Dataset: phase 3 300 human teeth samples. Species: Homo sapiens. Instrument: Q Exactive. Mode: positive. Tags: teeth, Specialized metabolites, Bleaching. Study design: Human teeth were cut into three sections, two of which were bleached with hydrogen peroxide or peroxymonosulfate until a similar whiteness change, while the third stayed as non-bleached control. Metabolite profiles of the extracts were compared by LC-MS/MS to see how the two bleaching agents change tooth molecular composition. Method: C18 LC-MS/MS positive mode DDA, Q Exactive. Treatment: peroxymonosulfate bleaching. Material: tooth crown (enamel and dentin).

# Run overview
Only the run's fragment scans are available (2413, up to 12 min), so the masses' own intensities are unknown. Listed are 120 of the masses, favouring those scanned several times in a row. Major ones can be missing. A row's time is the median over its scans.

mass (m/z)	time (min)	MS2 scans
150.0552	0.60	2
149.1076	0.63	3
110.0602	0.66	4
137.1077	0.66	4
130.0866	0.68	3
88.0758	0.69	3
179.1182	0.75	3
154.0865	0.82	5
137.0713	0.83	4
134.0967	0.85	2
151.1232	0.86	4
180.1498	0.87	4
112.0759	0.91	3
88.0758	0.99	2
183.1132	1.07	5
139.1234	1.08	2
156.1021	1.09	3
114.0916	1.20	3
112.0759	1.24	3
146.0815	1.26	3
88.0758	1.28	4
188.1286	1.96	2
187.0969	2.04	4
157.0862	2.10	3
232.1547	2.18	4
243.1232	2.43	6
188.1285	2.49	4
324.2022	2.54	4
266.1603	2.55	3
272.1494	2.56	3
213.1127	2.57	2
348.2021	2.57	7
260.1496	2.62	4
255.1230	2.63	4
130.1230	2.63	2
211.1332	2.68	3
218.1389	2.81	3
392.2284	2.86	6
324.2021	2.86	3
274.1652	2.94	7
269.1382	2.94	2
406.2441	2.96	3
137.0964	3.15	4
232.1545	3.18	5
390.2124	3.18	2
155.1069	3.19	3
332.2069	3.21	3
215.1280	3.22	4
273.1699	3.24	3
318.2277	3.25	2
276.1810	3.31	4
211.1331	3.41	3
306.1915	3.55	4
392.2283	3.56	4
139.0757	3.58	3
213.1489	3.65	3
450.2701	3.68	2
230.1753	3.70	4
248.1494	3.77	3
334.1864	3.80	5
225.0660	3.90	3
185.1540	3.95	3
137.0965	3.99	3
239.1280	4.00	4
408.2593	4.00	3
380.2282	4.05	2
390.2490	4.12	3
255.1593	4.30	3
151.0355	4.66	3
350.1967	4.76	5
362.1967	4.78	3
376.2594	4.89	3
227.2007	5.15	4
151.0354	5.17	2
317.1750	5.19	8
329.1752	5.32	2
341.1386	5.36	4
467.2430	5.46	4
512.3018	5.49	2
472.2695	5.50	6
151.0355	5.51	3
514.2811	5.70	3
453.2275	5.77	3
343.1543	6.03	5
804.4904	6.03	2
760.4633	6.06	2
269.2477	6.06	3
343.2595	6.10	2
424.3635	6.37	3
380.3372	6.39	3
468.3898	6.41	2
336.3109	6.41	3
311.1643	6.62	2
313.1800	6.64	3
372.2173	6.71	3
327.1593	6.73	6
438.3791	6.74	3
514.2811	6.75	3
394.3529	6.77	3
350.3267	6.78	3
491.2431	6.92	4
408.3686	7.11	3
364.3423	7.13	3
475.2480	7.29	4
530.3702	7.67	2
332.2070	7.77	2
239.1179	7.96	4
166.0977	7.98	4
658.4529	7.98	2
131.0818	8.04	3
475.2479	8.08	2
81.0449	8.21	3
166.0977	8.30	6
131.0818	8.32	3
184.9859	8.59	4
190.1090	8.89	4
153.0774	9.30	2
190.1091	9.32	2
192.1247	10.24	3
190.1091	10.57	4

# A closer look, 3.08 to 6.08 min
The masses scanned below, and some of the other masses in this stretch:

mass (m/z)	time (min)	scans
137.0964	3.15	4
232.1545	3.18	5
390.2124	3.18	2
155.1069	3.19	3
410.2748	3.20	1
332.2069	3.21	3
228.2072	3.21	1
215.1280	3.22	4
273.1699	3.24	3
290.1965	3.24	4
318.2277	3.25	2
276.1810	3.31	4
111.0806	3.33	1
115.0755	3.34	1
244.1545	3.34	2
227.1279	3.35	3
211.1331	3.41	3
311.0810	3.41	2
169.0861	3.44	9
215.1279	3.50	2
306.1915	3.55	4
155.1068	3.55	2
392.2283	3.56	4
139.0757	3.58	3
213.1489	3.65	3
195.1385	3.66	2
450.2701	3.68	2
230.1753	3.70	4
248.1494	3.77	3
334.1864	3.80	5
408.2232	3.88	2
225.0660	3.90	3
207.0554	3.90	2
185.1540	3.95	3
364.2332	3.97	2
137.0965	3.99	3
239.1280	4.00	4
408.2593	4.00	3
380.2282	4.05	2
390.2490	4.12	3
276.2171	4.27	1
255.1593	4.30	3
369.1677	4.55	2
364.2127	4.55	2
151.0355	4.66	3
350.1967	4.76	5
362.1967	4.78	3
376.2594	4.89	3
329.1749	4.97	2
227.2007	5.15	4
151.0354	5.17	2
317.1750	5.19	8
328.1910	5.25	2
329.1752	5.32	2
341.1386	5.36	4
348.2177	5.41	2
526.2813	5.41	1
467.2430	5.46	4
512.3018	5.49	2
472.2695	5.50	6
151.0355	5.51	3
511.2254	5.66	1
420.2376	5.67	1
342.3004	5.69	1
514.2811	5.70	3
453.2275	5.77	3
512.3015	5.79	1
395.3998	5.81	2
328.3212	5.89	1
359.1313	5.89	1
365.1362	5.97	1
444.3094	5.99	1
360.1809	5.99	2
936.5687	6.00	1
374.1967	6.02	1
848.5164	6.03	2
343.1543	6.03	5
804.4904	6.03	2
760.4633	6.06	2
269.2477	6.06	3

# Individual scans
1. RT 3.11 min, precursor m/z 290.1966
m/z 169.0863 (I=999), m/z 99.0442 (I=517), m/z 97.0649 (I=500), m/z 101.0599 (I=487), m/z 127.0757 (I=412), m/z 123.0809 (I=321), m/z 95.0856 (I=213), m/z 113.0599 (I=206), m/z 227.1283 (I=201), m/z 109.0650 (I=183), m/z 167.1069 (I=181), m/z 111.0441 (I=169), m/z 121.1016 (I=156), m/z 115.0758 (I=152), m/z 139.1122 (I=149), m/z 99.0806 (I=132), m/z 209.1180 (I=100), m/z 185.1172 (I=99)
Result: C14H28NO5+; most likely C14H24O5 as [M+NH4]+. No structure assigned. Confidence 0.89.
Peaks: 95.0856 C7H11+ | 97.0649 C6H9O+ | 99.0442 C5H7O2+ | 99.0806 C6H11O+ | 101.0599 C5H9O2+ | 109.0650 C7H9O+ | 111.0441 C6H7O2+ | 113.0599 C6H9O2+ | 115.0758 C6H11O2+ | 121.1016 C9H13+ | 127.0757 C7H11O2+ | 139.1122 C9H15O+ | 185.1172 C10H17O3+ | 209.1180 C12H17O3+ | 227.1283 C12H19O4+

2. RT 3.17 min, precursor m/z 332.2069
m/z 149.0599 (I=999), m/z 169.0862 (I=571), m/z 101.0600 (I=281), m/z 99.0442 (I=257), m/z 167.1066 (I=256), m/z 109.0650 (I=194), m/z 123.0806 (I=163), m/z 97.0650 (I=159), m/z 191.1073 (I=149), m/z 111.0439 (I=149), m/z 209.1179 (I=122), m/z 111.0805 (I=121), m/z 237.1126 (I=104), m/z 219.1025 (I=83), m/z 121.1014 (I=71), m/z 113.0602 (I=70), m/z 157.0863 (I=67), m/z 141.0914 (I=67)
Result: C16H30NO6+; most likely C16H26O6 as [M+NH4]+. No structure assigned. This scan alone may not settle the call. Confidence 0.82.
Peaks: 97.0650 C6H9O+ | 99.0442 C5H7O2+ | 101.0600 C5H9O2+ | 109.0650 C7H9O+ | 111.0439 C6H7O2+ | 111.0805 C7H11O+ | 113.0602 C6H9O2+ | 121.1014 C9H13+ | 141.0914 C8H13O2+ | 149.0599 C9H9O2+ | 157.0863 C8H13O3+ | 167.1066 C10H15O2+ | 169.0862 C9H13O3+ | 219.1025 C13H15O3+ | 237.1126 C13H17O4+

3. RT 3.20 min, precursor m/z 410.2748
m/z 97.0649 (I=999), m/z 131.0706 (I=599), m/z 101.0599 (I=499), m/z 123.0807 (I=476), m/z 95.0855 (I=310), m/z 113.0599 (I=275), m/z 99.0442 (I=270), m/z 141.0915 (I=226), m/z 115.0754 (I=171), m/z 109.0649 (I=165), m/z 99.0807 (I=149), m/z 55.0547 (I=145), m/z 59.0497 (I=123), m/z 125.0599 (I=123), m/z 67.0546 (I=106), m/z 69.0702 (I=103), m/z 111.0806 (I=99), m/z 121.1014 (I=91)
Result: C19H40NO8+; most likely C19H36O8 as [M+NH4]+. No structure assigned. Confidence 0.81.
Peaks: 55.0547 C4H7+ | 59.0497 C3H7O+ | 67.0546 C5H7+ | 69.0702 C5H9+ | 95.0855 C7H11+ | 97.0649 C6H9O+ | 99.0442 C5H7O2+ | 99.0807 C6H11O+ | 101.0599 C5H9O2+ | 109.0649 C7H9O+ | 111.0806 C7H11O+ | 113.0599 C6H9O2+ | 115.0754 C6H11O2+ | 121.1014 C9H13+ | 125.0599 C7H9O2+ | 131.0706 C6H11O3+ | 141.0915 C8H13O2+

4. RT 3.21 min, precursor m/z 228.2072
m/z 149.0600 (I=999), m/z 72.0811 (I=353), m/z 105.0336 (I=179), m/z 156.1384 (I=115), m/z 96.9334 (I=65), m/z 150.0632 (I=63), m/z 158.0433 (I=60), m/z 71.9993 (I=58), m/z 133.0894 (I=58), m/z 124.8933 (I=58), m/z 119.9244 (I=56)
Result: Ion formula probably C12H26N3O+. This scan alone may not settle the call. Some main peaks are unassigned, so the spectrum may be mixed.

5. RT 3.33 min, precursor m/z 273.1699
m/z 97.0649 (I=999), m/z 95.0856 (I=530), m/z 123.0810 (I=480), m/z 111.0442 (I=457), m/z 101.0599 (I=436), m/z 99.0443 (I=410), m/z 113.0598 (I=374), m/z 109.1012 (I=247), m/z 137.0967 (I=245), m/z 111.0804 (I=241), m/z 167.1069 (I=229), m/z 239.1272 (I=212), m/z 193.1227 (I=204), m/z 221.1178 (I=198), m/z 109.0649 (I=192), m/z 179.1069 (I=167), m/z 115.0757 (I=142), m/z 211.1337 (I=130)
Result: The ion is C14H25O5+. Confidence 0.95.
Peaks: 95.0856 C7H11+ | 97.0649 C6H9O+ | 99.0443 C5H7O2+ | 101.0599 C5H9O2+ | 109.0649 C7H9O+ | 109.1012 C8H13+ | 111.0442 C6H7O2+ | 111.0804 C7H11O+ | 113.0598 C6H9O2+ | 115.0757 C6H11O2+ | 137.0967 C9H13O+ | 167.1069 C10H15O2+ | 179.1069 C11H15O2+ | 193.1227 C12H17O2+ | 211.1337 C12H19O3+ loss of C2H6O2 | 221.1178 C13H17O3+

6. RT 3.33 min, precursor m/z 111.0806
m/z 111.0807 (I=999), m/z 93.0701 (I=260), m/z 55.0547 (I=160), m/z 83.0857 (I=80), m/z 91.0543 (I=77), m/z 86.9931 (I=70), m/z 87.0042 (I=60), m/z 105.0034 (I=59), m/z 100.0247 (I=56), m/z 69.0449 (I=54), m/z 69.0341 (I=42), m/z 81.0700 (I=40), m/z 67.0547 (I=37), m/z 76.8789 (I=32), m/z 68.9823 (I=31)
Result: The ion is C7H11O+. Confidence 1.00.
Peaks: 55.0547 C4H7+ loss of C3H4O | 67.0547 C5H7+ loss of C2H4O | 69.0341 C4H5O+ loss of C3H6 | 81.0700 C6H9+ loss of CH2O | 83.0857 C6H11+ loss of CO | 93.0701 C7H9+ loss of H2O | 111.0807 C7H11O+ (precursor)

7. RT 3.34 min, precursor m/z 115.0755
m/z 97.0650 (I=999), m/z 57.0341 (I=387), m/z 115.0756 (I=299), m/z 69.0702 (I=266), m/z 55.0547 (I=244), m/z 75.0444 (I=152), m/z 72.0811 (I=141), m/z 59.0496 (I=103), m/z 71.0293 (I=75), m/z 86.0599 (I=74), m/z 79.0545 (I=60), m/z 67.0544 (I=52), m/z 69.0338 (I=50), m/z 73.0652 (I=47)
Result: C6H11O2+; most likely C6H10O2 as [M+H]+. No structure assigned. Confidence 0.97.
Peaks: 55.0547 C4H7+ loss of C2H4O2 | 57.0341 C3H5O+ loss of C3H6O | 59.0496 C3H7O+ loss of C3H4O | 67.0544 C5H7+ loss of CH4O2 | 69.0338 C4H5O+ loss of C2H6O | 69.0702 C5H9+ loss of CH2O2 | 73.0652 C4H9O+ loss of C2H2O | 75.0444 C3H7O2+ loss of C3H4 | 79.0545 C6H7+ loss of 2 H2O | 97.0650 C6H9O+ loss of H2O | 115.0756 C6H11O2+ (precursor)
Chance of each structure for C6H10O2 [M+H]+: Hexane-2,5-dione, CC(=O)CCC(C)=O 10% | 4-hydroxyhex-4-en-2-one, CC=C(O)CC(C)=O 8% | 1-prop-1-en-2-yloxypropan-2-one, C=C(C)OCC(C)=O 4% | something else 78%

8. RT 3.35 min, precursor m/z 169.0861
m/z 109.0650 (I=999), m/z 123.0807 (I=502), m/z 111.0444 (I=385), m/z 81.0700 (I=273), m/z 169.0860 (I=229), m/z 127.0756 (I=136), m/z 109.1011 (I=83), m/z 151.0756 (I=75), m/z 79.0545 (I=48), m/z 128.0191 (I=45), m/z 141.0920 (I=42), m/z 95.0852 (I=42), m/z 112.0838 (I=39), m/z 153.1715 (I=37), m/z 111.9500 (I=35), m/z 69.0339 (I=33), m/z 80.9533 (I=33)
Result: The ion is C9H13O3+. Confidence 1.00.
Peaks: 79.0545 C6H7+ loss of C3H6O3 | 81.0700 C6H9+ loss of C3H4O3 | 95.0852 C7H11+ loss of C2H2O3 | 109.0650 C7H9O+ loss of C2H4O2 | 111.0444 C6H7O2+ loss of C3H6O | 127.0756 C7H11O2+ loss of C2H2O | 141.0920 C8H13O2+ loss of CO | 151.0756 C9H11O2+ loss of H2O | 169.0860 C9H13O3+ (precursor)

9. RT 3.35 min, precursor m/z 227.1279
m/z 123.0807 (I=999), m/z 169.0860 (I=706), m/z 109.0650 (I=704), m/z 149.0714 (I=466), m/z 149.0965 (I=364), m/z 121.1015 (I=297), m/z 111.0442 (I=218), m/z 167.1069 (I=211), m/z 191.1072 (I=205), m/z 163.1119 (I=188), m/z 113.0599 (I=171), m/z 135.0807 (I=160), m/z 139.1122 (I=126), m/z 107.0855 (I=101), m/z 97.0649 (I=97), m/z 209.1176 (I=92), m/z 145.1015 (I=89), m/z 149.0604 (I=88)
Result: The ion is C12H19O4+. Confidence 1.00.
Peaks: 97.0649 C6H9O+ | 107.0855 C8H11+ | 109.0650 C7H9O+ | 111.0442 C6H7O2+ | 113.0599 C6H9O2+ | 121.1015 C9H13+ | 135.0807 C9H11O+ loss of C3H8O3 | 139.1122 C9H15O+ loss of C3H4O3 | 145.1015 C11H13+ | 149.0604 C9H9O2+ | 149.0965 C10H13O+ loss of C2H6O3 | 163.1119 C11H15O+ loss of CH2O2 + H2O | 167.1069 C10H15O2+ loss of C2H4O2 | 169.0860 C9H13O3+ loss of C3H6O | 191.1072 C12H15O2+ loss of 2 H2O | 209.1176 C12H17O3+ loss of H2O

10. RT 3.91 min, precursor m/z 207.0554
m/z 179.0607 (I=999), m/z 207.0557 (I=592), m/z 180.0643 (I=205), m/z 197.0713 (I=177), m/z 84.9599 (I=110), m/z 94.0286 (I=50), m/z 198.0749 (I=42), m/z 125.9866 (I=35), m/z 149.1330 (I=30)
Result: The ion is C13H7N2O+. Confidence 1.00.
Peaks: 179.0607 C12H7N2+ loss of CO | 207.0557 C13H7N2O+ (precursor)

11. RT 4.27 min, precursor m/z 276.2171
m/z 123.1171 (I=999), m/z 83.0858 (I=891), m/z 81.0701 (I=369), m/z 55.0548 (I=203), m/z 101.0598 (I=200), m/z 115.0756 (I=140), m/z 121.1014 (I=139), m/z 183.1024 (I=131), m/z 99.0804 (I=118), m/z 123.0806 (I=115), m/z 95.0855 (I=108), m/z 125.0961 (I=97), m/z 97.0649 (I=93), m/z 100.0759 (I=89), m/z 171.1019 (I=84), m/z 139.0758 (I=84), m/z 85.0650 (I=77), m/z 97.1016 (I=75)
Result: C14H30NO4+; most likely C14H26O4 as [M+NH4]+. No structure assigned. Confidence 0.93.
Peaks: 55.0548 C4H7+ | 81.0701 C6H9+ | 83.0858 C6H11+ | 85.0650 C5H9O+ | 95.0855 C7H11+ | 97.0649 C6H9O+ | 97.1016 C7H13+ | 99.0804 C6H11O+ | 101.0598 C5H9O2+ | 115.0756 C6H11O2+ | 121.1014 C9H13+ | 123.1171 C9H15+ | 125.0961 C8H13O+ | 139.0758 C8H11O2+

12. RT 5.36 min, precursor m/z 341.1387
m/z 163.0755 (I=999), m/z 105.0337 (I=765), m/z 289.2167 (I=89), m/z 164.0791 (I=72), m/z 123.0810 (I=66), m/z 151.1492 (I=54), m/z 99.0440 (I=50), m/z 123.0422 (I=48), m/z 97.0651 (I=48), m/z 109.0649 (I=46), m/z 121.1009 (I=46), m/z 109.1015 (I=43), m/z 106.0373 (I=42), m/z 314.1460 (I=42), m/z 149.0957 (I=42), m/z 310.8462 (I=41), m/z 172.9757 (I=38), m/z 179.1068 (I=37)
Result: The ion is C20H21O5+. Confidence 0.99.
Peaks: 97.0651 C6H9O+ | 99.0440 C5H7O2+ | 105.0337 C7H5O+ | 109.0649 C7H9O+ | 109.1015 C8H13+ | 121.1009 C9H13+ | 149.0957 C10H13O+ | 163.0755 C10H11O2+

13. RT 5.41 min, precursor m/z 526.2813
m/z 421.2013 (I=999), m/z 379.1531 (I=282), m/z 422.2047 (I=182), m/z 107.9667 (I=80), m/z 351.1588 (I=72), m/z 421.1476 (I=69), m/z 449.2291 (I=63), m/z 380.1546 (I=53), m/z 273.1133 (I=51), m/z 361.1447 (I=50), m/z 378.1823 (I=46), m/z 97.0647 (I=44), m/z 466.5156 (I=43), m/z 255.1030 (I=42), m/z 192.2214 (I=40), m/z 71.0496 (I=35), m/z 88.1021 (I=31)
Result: Best formula C26H38F3N5OS as [M+H]+; not identified further.
Peaks: 97.0647 C6H9O+ | 255.1030 C11H18F3OS+ | 351.1588 C20H25F2OS+ | 361.1447 C21H23F2OS+ | 379.1531 C19H23F2N3OS+• | 421.2013 C22H29F2N3OS+•

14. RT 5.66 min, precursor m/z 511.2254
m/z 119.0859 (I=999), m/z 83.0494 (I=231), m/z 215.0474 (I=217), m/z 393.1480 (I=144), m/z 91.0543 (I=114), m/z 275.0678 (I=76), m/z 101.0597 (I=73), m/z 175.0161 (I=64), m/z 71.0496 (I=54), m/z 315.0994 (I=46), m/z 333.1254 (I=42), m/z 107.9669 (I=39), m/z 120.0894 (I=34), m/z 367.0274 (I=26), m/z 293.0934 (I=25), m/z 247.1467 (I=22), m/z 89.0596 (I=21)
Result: Ion formula probably C29H36O6P+. Confidence 0.78.
Peaks: 71.0496 C4H7O+ | 83.0494 C5H7O+ | 91.0543 C7H7+ | 101.0597 C5H9O2+ | 119.0859 C9H11+ | 175.0161 C6H8O4P+ | 215.0474 C9H12O4P+ | 275.0678 C11H16O6P+ | 315.0994 C14H20O6P+ | 333.1254 C18H22O4P+ | 393.1480 C20H26O6P+
Chance of each structure for C29H35O6P [M+H]+: CC(C)(c1ccccc1)c1ccc(OP2(=O)OCC(CO)(CO)CO2)c(C(C)(C)c2ccccc2)c1 (in silico) 10% | something else 90%

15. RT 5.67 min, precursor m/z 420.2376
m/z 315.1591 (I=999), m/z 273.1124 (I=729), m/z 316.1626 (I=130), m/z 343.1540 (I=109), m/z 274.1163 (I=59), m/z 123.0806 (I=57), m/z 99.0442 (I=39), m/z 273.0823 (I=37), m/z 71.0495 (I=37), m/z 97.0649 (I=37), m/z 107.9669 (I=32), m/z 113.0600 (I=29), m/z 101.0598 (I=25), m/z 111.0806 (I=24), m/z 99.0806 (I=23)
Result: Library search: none. Candidate ion formulas, none certain: C23H34NO6+ 0.33.

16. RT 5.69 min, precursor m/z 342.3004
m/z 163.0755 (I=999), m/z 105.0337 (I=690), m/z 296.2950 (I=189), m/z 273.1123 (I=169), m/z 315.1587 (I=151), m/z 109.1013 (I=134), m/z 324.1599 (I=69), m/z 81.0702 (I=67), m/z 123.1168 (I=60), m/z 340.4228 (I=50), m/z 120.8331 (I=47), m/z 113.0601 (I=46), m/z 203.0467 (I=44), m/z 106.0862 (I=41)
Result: C20H40NO3+; most likely C20H39NO3 as [M+H]+. No structure assigned.

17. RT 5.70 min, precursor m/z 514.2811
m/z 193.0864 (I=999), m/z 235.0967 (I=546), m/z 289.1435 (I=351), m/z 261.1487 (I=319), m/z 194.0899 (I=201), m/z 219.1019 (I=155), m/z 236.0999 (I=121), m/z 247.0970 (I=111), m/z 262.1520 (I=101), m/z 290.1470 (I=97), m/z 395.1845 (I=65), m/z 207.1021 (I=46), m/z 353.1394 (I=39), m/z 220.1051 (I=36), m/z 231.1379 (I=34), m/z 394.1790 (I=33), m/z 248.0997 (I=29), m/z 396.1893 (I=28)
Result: Ion formula probably C29H40NO7+. Confidence 0.58.
Peaks: 193.0864 C11H13O3+ | 207.1021 C12H15O3+ | 219.1019 C13H15O3+ | 235.0967 C13H15O4+ | 247.0970 C14H15O4+ | 261.1487 C16H21O3+ | 289.1435 C17H21O4+

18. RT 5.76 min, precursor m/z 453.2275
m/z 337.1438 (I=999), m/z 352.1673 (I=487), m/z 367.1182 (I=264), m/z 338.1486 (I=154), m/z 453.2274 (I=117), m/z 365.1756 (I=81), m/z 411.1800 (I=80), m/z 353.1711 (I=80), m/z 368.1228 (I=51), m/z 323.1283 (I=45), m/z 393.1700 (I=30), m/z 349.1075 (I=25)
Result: The ion is C27H33O6+. Confidence 0.96.
Peaks: 323.1283 C20H19O4+ | 337.1438 C21H21O4+ | 352.1673 C22H24O4+• | 365.1756 C23H25O4+ loss of C4H8O2 | 367.1182 C21H19O6+ loss of C6H14 | 411.1800 C24H27O6+ loss of C3H6 | 453.2274 C27H33O6+ (precursor)

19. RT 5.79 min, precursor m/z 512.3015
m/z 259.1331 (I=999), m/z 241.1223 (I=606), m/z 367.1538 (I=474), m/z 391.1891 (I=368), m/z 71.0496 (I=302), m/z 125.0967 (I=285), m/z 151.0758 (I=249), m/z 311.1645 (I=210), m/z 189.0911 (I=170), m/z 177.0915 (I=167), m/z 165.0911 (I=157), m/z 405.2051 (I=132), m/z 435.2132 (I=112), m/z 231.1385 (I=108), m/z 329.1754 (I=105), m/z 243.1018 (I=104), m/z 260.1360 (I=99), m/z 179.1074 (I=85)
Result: Ion formula probably C30H42NO6+. This scan alone may not settle the call. Confidence 0.76.
Peaks: 71.0496 C4H7O+ | 125.0967 C8H13O+ | 151.0758 C9H11O2+ | 165.0911 C10H13O2+ | 177.0915 C11H13O2+ | 179.1074 C11H15O2+ | 189.0911 C12H13O2+ | 231.1385 C15H19O2+ | 241.1223 C16H17O2+ | 243.1018 C15H15O3+ | 259.1331 C16H19O3+ | 311.1645 C20H23O3+ | 329.1754 C20H25O4+ | 367.1538 C22H23O5+

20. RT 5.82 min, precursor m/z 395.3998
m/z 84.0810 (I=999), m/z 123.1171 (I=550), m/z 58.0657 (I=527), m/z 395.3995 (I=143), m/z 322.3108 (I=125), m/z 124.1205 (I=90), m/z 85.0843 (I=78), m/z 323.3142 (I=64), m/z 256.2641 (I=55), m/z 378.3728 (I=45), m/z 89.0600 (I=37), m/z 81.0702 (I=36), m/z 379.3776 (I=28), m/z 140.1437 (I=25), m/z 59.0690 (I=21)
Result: Likely N-(2,2,6,6-tetramethylpiperidin-4-yl)hexadecanamide, CCCCCCCCCCCCCCCC(=O)NC1CC(C)(C)NC(C)(C)C1 or a close isomer (C25H50N2O, [M+H]+). Confidence 0.70.
Peaks: 58.0657 C3H8N+ | 84.0810 C5H10N+ | 123.1171 C9H15+ | 256.2641 C16H34NO+ | 322.3108 C21H40NO+ loss of C4H11N | 378.3728 C25H48NO+ loss of NH3 | 395.3995 C25H51N2O+ (precursor)

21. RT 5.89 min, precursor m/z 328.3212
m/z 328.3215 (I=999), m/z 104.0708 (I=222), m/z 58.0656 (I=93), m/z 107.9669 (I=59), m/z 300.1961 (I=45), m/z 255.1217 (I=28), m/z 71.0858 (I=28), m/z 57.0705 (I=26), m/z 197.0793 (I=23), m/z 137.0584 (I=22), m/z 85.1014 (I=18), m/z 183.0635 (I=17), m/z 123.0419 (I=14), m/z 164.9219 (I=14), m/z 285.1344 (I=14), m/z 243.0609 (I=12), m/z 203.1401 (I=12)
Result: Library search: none. Candidate ion formulas, none certain: C20H42NO2+ 0.69. If right, neutral C20H41NO2, [M+H]+. Assuming C20H42NO2+: assigned product ions: 104.0708 C4H10NO2+, 85.1014 C6H13+, 71.0858 C5H11+, 58.0656 C3H8N+, 57.0705 C4H9+.

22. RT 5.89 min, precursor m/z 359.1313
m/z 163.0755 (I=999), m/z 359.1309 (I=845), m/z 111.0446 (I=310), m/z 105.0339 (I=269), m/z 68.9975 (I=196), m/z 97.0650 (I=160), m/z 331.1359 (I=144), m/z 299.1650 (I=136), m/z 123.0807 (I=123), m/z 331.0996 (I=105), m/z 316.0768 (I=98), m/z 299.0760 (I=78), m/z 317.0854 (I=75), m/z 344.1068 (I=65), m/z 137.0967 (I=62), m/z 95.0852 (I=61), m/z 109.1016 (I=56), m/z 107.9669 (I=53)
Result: Ion formula probably C20H23O4S+. Confidence 0.64.
Peaks: 68.9975 C3HO2+ | 95.0852 C7H11+ | 97.0650 C6H9O+ | 105.0339 C7H5O+ | 109.1016 C8H13+ | 111.0446 C6H7O2+ | 137.0967 C9H13O+ | 163.0755 C10H11O2+ | 299.1650 C19H23O3+ loss of COS | 317.0854 C17H17O4S+ loss of C3H6 | 331.0996 C18H19O4S+ loss of C2H4 | 359.1309 C20H23O4S+ (precursor)

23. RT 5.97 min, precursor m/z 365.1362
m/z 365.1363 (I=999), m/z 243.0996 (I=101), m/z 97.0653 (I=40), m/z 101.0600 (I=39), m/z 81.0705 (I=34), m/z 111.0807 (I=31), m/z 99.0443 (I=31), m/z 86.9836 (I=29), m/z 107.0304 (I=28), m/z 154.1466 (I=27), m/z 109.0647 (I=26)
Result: Ion formula probably C20H22NaO5+. This scan alone may not settle the call. Confidence 0.89.
Peaks: 81.0705 C6H9+ | 86.9836 C4NaO+ | 97.0653 C6H9O+ | 99.0443 C5H7O2+ | 101.0600 C5H9O2+ | 109.0647 C7H9O+ | 111.0807 C7H11O+ | 243.0996 C13H16NaO3+ | 365.1363 C20H22NaO5+ (precursor)

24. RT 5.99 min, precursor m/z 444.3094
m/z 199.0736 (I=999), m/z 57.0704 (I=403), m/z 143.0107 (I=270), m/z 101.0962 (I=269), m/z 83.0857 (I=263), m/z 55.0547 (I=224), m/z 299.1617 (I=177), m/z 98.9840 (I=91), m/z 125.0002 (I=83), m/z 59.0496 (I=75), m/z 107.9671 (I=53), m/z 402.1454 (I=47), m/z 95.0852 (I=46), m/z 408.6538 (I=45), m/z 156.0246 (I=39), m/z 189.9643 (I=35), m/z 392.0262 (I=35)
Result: C20H47NO7P+; most likely C20H43O7P as [M+NH4]+. No structure assigned. Confidence 0.86.
Peaks: 55.0547 C4H7+ | 57.0704 C4H9+ | 59.0496 C3H7O+ | 83.0857 C6H11+ | 95.0852 C7H11+ | 98.9840 H4O4P+ | 101.0962 C6H13O+ | 125.0002 C2H6O4P+ | 143.0107 C2H8O5P+ | 199.0736 C6H16O5P+ | 299.1617 C12H28O6P+

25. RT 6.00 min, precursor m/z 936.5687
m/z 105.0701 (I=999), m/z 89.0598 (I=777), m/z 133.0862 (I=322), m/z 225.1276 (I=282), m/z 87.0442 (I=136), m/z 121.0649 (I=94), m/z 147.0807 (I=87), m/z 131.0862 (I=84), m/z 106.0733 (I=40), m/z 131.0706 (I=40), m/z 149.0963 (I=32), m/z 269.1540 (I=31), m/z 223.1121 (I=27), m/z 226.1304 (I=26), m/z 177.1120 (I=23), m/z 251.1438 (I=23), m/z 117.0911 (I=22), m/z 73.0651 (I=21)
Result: Ion formula probably C50H82NO15+. Confidence 0.53.
Peaks: 87.0442 C4H7O2+ | 89.0598 C4H9O2+ | 105.0701 C8H9+ | 121.0649 C8H9O+ | 131.0862 C10H11+ | 133.0862 C6H13O3+ | 147.0807 C10H11O+ | 225.1276 C16H17O+

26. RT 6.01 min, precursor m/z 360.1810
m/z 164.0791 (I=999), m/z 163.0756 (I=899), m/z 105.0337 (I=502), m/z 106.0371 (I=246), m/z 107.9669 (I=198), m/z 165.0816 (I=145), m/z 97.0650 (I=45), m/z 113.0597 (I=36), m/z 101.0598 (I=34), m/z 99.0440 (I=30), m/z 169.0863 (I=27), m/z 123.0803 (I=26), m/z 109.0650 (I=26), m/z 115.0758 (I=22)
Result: The ion is C20H26NO5+. Some main peaks are unassigned, so the spectrum may be mixed.

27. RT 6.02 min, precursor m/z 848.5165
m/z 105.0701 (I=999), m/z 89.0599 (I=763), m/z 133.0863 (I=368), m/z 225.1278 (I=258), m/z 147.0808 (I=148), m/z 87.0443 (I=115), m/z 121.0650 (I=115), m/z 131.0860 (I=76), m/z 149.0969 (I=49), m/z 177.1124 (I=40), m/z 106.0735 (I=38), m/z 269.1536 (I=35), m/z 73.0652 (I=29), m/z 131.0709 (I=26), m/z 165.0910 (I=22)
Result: C46H74NO13+; most likely C46H70O13 as [M+NH4]+. No structure assigned. Confidence 0.72.
Peaks: 87.0443 C4H7O2+ | 105.0701 C8H9+ | 121.0650 C8H9O+ | 131.0860 C10H11+ | 147.0808 C10H11O+ | 149.0969 C10H13O+ | 225.1278 C16H17O+
Chance of each structure for C46H70O13 [M+NH4]+: CC(OCCOCCOCCOCCOCCOCCOCCOCCOCCOCCOCCOCCOc1ccc(C(C)c2ccccc2)cc1)c1ccccc1 (in silico) 11% | something else 89%

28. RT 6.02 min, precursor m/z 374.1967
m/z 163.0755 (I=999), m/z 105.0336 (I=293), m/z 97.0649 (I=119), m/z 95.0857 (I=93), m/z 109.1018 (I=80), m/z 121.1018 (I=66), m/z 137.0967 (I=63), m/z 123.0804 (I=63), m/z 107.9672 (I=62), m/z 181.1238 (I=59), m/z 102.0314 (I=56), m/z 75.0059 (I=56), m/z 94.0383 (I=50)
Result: The ion is C21H28NO5+. Confidence 0.91. Likely class: Benzene and substituted derivatives.
Peaks: 95.0857 C7H11+ | 97.0649 C6H9O+ | 105.0336 C7H5O+ | 109.1018 C8H13+ | 121.1018 C9H13+ | 137.0967 C9H13O+ | 163.0755 C10H11O2+

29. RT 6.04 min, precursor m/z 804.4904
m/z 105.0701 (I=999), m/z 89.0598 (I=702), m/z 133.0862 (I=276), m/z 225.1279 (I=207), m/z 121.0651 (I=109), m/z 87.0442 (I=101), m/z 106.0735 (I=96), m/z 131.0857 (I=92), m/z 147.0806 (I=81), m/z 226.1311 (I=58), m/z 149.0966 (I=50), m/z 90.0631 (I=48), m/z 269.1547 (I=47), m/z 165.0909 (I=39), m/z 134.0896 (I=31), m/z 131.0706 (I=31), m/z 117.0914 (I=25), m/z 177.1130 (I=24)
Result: C44H70NO12+; most likely C44H66O12 as [M+NH4]+. No structure assigned. Confidence 0.72.
Peaks: 87.0442 C4H7O2+ | 105.0701 C8H9+ | 121.0651 C8H9O+ | 131.0857 C10H11+ | 147.0806 C10H11O+ | 149.0966 C10H13O+ | 225.1279 C16H17O+ | 269.1547 C18H21O2+

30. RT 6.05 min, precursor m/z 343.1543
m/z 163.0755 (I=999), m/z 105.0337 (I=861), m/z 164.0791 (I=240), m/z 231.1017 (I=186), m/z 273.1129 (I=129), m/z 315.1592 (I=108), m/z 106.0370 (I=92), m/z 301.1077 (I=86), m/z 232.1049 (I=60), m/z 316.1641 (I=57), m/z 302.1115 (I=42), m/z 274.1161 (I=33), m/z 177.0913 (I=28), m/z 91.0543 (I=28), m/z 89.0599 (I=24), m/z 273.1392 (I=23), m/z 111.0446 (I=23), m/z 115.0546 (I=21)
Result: Tentatively Di(propylene glycol) dibenzoate, CC(COCC(C)OC(=O)c1ccccc1)OC(=O)c1ccccc1 (C20H22O5, [M+H]+). Confidence 0.58. Likely class: Benzene and substituted derivatives.
Peaks: 105.0337 C7H5O+ | 163.0755 C10H11O2+ | 231.1017 C14H15O3+ | 273.1129 C16H17O4+ loss of C4H6O | 301.1077 C17H17O5+ loss of C3H6 | 315.1592 C19H23O4+ loss of CO
Chance of each structure for C20H22O5 [M+H]+: Di(propylene glycol) dibenzoate, CC(COCC(C)OC(=O)c1ccccc1)OC(=O)c1ccccc1 58% | 2-(2-benzoyloxypropoxy)propyl benzoate, CC(COC(=O)c1ccccc1)OCC(C)OC(=O)c1ccccc1 11% | 3-(3-benzoyloxypropoxy)propyl benzoate, O=C(OCCCOCCCOC(=O)c1ccccc1)c1ccccc1 10% | 2-(1-benzoyloxypropan-2-yloxy)propyl benzoate, CC(COC(=O)c1ccccc1)OC(C)COC(=O)c1ccccc1 9% | something else 12%

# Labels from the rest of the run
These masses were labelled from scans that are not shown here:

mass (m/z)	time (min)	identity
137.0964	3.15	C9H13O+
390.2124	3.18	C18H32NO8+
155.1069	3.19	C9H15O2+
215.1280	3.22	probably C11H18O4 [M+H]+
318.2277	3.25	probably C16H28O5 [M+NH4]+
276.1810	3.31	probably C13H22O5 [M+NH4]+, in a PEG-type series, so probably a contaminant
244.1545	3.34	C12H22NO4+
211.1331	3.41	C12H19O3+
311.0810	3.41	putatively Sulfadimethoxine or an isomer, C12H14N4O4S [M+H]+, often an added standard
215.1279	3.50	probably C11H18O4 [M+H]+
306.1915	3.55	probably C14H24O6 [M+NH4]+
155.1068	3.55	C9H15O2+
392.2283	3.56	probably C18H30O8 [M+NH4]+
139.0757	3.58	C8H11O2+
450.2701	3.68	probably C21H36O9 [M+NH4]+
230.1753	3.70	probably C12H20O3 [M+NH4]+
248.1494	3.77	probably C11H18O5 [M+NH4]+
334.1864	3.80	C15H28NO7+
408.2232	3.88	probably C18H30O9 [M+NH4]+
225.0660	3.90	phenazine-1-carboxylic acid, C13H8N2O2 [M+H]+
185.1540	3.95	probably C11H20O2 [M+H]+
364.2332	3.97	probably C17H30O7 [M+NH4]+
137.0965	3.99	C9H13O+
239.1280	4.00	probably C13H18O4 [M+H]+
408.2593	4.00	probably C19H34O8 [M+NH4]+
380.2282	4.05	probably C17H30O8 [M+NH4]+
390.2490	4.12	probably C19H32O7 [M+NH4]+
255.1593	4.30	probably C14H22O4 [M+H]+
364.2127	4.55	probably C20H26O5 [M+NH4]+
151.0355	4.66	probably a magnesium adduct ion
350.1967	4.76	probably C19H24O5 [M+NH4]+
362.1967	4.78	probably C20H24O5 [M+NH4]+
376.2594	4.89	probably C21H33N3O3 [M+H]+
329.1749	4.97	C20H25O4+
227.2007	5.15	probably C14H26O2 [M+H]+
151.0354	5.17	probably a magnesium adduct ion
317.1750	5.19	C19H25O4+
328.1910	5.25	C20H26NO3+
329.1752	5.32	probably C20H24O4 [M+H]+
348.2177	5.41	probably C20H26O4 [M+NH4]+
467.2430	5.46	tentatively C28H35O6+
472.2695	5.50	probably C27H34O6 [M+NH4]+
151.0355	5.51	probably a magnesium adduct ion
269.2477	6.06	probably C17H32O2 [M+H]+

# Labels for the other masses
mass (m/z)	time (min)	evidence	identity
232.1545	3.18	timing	probably [M+NH4]+ of the molecule that gives 215.1280 (C11H18O4)
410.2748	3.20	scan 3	probably C19H36O8 [M+NH4]+
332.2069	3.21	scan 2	probably C16H26O6 [M+NH4]+
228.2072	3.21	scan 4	tentatively C12H26N3O+ (the spectrum may be mixed)
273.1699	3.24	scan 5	C14H25O5+
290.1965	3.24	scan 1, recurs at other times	probably C14H24O5 [M+NH4]+ (perhaps background, or a peak's tail)
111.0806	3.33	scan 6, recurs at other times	C7H11O+ (perhaps background, or a peak's tail)
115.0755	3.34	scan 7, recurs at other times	probably C6H10O2 [M+H]+ (perhaps background, or a peak's tail)
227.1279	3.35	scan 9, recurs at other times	C12H19O4+ (perhaps background, or a peak's tail)
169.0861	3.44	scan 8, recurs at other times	C9H13O3+ (perhaps background, or a peak's tail)
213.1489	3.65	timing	probably [M+H]+ of the molecule that gives 230.1753 (C12H20O3)
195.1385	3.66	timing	probably [M+H-H2O]+ of the molecule that gives 230.1753 (C12H20O3)
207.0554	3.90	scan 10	C13H7N2O+
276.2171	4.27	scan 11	probably C14H26O4 [M+NH4]+
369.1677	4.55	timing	probably [M+Na]+ of the molecule that gives 364.2127 (C20H26O5)
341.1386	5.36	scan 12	C20H21O5+
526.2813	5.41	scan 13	probably C26H38F3N5OS [M+H]+
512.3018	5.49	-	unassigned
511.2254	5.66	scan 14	tentatively C29H36O6P+
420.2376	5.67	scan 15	unassigned
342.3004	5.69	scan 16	probably C20H39NO3 [M+H]+
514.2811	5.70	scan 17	tentatively C29H40NO7+
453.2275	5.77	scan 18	C27H33O6+
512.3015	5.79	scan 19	tentatively C30H42NO6+
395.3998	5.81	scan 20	likely N-(2,2,6,6-tetramethylpiperidin-4-yl)hexadecanamide or an isomer, C25H50N2O [M+H]+, usually a lab contaminant
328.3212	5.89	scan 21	unassigned
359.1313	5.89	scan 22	tentatively C20H23O4S+
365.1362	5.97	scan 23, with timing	probably [M+Na]+ of the molecule that gives 343.1543 (tentatively Di(propylene glycol) dibenzoate), usually a lab contaminant
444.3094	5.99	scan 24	probably C20H43O7P [M+NH4]+
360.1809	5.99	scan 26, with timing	probably [M+NH4]+ of the molecule that gives 343.1543 (tentatively Di(propylene glycol) dibenzoate), usually a lab contaminant
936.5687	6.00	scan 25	tentatively C50H82NO15+, in a PEG-type series, so probably a contaminant
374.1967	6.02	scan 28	C21H28NO5+
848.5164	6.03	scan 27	probably C46H70O13 [M+NH4]+, in a PEG-type series, so probably a contaminant
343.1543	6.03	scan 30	tentatively Di(propylene glycol) dibenzoate, C20H22O5 [M+H]+, usually a lab contaminant
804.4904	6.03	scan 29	probably C44H66O12 [M+NH4]+, in a PEG-type series, so probably a contaminant
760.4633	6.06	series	probably an ethoxylated polymer, one of a series 44.026 Da apart in neutral mass

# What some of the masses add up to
- At 3.22 min, 2 masses probably come from one molecule, C11H18O4: 215.1280 [M+H]+ and 232.1545 [M+NH4]+.
- At 3.70 min, 3 masses probably come from one molecule, C12H20O3: 230.1753 [M+NH4]+, 213.1489 [M+H]+ and 195.1385 [M+H-H2O]+.
- At 4.55 min, 2 masses probably come from one molecule, C20H26O5: 364.2127 [M+NH4]+ and 369.1677 [M+Na]+.
- At 6.03 min, 3 masses probably come from one molecule, tentatively Di(propylene glycol) dibenzoate (C20H22O5), usually a lab contaminant: 343.1543 [M+H]+, 365.1362 [M+Na]+ and 360.1809 [M+NH4]+.